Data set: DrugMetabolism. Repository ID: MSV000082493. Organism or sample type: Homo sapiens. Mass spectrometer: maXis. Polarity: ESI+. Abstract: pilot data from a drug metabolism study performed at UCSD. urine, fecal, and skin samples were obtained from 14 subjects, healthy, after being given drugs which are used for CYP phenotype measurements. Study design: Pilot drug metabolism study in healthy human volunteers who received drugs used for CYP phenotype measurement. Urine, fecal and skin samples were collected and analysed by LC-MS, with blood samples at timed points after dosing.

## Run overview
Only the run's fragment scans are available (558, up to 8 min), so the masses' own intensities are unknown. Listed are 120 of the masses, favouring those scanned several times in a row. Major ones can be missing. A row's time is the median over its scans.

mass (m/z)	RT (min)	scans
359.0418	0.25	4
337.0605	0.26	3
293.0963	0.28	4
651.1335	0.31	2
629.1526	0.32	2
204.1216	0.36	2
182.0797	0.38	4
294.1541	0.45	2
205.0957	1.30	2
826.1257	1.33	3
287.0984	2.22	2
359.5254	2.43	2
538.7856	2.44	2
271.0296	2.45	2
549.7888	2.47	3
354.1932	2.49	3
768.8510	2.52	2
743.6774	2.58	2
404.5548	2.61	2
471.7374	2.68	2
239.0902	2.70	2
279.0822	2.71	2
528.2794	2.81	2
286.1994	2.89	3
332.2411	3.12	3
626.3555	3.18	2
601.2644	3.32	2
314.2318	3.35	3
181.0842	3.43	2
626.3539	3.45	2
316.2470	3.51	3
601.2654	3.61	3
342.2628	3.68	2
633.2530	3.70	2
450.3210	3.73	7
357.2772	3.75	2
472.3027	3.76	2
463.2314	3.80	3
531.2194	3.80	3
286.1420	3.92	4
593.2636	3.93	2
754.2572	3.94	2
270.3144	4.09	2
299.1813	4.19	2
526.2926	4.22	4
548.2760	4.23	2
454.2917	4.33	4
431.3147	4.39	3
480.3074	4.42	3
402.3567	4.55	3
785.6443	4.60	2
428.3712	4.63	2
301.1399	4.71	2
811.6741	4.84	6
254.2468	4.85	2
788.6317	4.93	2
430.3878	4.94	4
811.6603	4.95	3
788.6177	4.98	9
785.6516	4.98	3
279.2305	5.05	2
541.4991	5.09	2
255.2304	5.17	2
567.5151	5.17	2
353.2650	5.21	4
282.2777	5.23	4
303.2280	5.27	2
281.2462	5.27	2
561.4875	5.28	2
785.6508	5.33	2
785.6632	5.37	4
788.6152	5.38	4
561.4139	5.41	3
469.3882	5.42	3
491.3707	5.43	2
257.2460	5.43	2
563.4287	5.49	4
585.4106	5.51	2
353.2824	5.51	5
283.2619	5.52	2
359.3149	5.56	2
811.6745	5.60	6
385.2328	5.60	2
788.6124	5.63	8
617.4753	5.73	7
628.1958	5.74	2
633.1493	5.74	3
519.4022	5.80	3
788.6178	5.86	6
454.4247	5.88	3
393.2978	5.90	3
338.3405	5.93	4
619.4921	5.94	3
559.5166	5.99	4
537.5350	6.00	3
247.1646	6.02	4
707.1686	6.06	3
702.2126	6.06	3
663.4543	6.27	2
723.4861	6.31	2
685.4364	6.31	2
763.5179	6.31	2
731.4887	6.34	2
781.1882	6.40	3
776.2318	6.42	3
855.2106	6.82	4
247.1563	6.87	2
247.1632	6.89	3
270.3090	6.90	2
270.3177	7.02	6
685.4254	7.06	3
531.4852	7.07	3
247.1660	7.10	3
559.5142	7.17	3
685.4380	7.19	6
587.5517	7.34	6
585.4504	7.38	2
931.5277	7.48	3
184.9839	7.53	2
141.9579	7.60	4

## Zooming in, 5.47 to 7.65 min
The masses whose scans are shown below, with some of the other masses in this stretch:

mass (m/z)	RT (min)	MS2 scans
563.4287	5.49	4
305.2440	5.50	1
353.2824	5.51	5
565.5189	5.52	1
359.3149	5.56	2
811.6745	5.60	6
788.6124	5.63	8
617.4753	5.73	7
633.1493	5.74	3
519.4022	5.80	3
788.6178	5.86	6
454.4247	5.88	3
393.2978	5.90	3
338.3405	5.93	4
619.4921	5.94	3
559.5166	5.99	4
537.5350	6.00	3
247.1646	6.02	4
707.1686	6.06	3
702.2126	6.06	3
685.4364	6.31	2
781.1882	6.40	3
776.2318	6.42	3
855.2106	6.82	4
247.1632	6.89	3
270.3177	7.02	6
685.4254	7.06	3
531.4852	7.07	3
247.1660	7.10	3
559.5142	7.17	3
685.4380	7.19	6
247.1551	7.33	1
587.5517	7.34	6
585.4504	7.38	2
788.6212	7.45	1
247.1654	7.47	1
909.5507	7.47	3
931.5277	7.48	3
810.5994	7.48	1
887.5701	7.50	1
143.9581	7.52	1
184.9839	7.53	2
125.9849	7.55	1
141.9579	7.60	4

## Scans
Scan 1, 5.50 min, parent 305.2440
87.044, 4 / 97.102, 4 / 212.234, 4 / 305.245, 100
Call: Composition C18H34NaO2+; not identified further. This ion alone may not settle the call.
Assigned peaks:
  87.044 C4H7O2+
  97.102 C7H13+
  305.245 C18H34NaO2+ precursor

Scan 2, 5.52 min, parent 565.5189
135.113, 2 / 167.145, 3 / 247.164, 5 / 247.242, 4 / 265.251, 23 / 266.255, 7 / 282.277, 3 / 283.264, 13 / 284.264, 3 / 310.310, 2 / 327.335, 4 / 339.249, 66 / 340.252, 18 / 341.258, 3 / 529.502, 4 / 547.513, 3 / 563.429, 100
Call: Best ion formula, uncertain: C36H69O4+.

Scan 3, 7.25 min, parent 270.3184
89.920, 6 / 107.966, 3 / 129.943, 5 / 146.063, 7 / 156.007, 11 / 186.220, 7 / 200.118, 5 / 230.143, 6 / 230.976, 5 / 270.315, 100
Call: Best ion formula, uncertain: C18H40N+. This scan alone may not settle the call.

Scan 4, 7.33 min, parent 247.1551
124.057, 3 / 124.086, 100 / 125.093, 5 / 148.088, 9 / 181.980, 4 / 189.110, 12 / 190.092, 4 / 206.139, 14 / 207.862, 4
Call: Tentative formulas, best first: C12H23O5+, score 0.16; C13H19N4O+, score 0.14.

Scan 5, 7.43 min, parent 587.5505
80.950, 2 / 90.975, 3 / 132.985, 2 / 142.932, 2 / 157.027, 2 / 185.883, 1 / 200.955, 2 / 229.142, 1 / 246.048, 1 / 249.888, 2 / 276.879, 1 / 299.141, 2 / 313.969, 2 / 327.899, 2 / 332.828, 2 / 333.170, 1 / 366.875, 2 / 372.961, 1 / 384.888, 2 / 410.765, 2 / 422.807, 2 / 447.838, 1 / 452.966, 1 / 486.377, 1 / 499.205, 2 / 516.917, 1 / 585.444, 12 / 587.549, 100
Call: Composition C36H72N2NaO2+; not identified further. This ion alone may not settle the call.

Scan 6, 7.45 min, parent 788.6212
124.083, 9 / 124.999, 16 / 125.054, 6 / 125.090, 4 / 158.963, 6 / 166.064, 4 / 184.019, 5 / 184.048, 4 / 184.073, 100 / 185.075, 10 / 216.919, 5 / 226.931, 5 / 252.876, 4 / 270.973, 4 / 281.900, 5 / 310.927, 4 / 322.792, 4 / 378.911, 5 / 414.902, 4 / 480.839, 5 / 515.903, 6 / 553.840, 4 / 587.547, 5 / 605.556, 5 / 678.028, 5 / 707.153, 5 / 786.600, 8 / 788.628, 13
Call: Likely formula C44H86NO8P ([M+H]+, ion C44H87NO8P+). Likely class: Glycerophospholipids.
Assigned peaks:
  124.999 C2H6O4P+
  166.064 C12H8N+
  605.556 C36H78O4P+

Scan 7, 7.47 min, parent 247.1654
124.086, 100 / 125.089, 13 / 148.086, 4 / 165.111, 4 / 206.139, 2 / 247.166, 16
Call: Best ion formula, uncertain: C12H19N6+. This scan alone may not settle the call.
Assigned peaks:
  124.086 C6H10N3+
  247.166 C12H19N6+ precursor

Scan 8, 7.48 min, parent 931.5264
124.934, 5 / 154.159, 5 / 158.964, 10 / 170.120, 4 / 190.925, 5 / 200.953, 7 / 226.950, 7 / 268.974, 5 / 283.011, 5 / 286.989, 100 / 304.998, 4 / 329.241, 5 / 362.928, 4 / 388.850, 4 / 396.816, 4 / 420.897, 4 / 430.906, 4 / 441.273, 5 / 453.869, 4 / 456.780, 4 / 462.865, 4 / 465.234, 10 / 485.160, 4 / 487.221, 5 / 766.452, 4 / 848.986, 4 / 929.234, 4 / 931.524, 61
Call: Tentatively the lipid PI 40:7 (C49H81O13P, [M+Na]+).
Assigned peaks:
  200.953 C4H3NaO6P+
  329.241 C20H34NaO2+
  931.524 C49H81NaO13P+ precursor

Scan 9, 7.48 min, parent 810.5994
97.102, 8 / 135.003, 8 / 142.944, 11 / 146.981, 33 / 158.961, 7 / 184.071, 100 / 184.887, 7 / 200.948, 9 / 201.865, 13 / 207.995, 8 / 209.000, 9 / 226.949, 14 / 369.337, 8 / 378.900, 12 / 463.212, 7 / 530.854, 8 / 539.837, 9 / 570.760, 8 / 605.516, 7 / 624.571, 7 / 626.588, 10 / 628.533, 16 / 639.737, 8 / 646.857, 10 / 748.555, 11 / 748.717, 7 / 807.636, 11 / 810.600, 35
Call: Comes out with scan 6, and together they fit one molecule, C44H86NO8P, as [M+H]+ there and [M+Na]+ here. Without that clue: Likely the lipid PC 38:4 (C46H84NO8P, [M+H]+).
Assigned peaks:
  97.102 C7H13+
  184.071 C5H15NO4P+
  209.000 C9H6O4P+
  605.516 C38H69O5+
  624.571 C42H74NO2+
  626.588 C42H76NO2+
  748.555 C44H79NO6P+
  810.600 C46H85NO8P+ precursor

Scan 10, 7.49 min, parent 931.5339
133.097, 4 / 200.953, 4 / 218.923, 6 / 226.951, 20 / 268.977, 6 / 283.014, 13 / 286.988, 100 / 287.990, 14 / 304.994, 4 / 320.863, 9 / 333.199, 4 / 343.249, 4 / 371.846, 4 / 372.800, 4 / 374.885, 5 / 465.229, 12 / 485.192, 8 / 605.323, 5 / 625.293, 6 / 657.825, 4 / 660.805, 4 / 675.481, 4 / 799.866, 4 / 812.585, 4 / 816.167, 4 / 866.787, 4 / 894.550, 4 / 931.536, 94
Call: Tentatively the lipid PI 40:7 (C49H81O13P, [M+Na]+).

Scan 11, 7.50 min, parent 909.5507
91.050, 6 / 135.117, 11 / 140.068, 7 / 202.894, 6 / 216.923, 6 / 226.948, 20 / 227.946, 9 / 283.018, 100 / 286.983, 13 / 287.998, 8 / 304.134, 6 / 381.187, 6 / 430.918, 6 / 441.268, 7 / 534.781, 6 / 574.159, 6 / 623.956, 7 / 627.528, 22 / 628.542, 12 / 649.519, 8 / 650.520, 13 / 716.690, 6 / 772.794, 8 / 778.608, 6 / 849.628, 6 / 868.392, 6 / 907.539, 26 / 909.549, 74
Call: Comes out with scan 8, and the two masses fit one molecule, C49H81O13P, as [M+Na]+ there and [M+H]+ here. Going by this scan only: Tentatively the lipid PI 38:4 (C47H83O13P, [M+Na]+).
Assigned peaks:
  135.117 C10H15+
  909.549 C47H83NaO13P+ precursor

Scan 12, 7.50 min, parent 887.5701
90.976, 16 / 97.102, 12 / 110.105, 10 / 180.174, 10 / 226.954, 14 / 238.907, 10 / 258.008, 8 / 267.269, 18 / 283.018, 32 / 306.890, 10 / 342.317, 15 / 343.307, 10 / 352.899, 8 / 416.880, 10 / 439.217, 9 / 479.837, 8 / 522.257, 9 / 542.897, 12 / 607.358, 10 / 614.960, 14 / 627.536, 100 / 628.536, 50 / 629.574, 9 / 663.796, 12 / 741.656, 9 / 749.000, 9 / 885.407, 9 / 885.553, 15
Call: Tentatively the lipid PI 38:4 (C47H83O13P, [M+H]+). This ion alone may not settle the call.
Assigned peaks:
  97.102 C7H13+
  267.269 C18H35O+
  283.018 C8H12O9P+
  607.358 C30H56O10P+
  627.536 C41H71O4+

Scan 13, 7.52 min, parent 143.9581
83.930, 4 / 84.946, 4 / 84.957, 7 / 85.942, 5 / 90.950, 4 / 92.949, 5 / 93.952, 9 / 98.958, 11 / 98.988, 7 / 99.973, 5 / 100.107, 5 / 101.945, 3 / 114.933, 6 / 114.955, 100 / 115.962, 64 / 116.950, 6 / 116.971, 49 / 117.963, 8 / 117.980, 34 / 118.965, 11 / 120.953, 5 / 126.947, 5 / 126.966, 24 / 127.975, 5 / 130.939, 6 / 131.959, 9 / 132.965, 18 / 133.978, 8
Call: Likely inorganic or metal-containing ion.

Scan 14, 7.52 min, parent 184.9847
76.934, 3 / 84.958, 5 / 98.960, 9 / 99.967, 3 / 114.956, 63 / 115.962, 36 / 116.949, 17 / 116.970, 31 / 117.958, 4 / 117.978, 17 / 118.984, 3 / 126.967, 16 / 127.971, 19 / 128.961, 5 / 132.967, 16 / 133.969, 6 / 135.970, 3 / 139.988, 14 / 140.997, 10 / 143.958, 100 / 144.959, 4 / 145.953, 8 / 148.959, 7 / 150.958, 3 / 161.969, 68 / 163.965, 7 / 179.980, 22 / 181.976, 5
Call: Likely inorganic or metal-containing ion.

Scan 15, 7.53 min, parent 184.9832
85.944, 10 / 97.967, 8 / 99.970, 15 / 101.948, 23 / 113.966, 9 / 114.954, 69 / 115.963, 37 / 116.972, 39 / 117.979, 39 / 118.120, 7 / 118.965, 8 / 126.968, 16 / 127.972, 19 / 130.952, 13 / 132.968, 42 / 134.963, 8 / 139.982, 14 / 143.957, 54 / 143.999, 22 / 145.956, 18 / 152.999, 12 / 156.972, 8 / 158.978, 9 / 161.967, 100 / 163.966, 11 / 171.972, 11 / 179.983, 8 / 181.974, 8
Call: Likely inorganic or metal-containing ion.

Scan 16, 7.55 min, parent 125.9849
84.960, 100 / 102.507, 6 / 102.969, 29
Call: Reads as calcium adduct ion (CaC3H4NO2+). This scan alone may not settle the call.

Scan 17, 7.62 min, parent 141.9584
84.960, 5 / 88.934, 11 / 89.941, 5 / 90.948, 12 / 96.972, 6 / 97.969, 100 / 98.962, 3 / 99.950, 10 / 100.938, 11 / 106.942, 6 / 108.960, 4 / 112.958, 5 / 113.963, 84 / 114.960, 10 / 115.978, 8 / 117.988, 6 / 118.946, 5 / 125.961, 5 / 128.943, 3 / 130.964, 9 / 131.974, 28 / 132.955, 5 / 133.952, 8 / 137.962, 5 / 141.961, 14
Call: Likely inorganic or metal-containing ion.

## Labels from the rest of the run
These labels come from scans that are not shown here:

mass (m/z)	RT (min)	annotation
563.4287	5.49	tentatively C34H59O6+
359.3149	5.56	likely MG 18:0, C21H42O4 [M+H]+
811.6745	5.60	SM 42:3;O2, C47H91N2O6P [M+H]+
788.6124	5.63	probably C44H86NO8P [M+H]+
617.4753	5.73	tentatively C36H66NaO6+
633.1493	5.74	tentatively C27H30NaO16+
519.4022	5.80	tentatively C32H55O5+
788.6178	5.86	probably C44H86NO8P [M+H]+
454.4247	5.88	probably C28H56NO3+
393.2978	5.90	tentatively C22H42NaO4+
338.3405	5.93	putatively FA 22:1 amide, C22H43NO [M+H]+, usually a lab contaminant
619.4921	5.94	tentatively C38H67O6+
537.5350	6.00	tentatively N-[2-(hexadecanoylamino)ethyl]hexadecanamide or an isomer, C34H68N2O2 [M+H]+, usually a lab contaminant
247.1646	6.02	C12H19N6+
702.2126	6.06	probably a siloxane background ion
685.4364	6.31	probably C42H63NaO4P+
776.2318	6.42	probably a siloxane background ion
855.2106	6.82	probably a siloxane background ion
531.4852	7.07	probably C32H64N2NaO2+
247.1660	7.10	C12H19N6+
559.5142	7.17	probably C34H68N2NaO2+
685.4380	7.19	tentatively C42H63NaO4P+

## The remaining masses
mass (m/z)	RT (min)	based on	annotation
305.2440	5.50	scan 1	probably C18H34NaO2+
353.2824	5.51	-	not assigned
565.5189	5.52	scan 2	tentatively C36H69O4+
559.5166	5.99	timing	probably [M+Na]+ of the molecule that gives 537.5350 (tentatively N-[2-(hexadecanoylamino)ethyl]hexadecanamide or an isomer), usually a lab contaminant
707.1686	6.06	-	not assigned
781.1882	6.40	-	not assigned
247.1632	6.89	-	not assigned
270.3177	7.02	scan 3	tentatively C18H40N+
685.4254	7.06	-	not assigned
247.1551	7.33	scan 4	not assigned
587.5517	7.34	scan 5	probably C36H72N2NaO2+
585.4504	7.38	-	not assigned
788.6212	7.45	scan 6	probably C44H86NO8P [M+H]+
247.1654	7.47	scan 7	tentatively C12H19N6+
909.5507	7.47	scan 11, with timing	probably [M+Na]+ of the molecule that gives 887.5701 (tentatively PI 38:4)
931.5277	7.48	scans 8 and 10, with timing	tentatively PI 40:7, C49H81O13P [M+Na]+, though it may just be [M+2Na-H]+ of the molecule that gives 887.5701 (tentatively PI 38:4)
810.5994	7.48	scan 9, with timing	likely PC 38:4, C46H84NO8P [M+H]+, though it may just be [M+Na]+ of the molecule that gives 788.6212 (C44H86NO8P)
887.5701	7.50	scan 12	tentatively PI 38:4, C47H83O13P [M+H]+
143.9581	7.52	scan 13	probably an inorganic or metal-containing ion
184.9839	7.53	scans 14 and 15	probably an inorganic or metal-containing ion
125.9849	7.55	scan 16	probably a calcium adduct ion
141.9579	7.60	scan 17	probably an inorganic or metal-containing ion

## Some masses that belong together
- At 6.00 min, 2 masses probably come from one molecule, tentatively N-[2-(hexadecanoylamino)ethyl]hexadecanamide or an isomer (C34H68N2O2), usually a lab contaminant: 537.5350 [M+H]+ and 559.5166 [M+Na]+.
- At 7.50 min, 2 masses probably come from one molecule, tentatively PI 38:4 (C47H83O13P): 887.5701 [M+H]+ and 909.5507 [M+Na]+.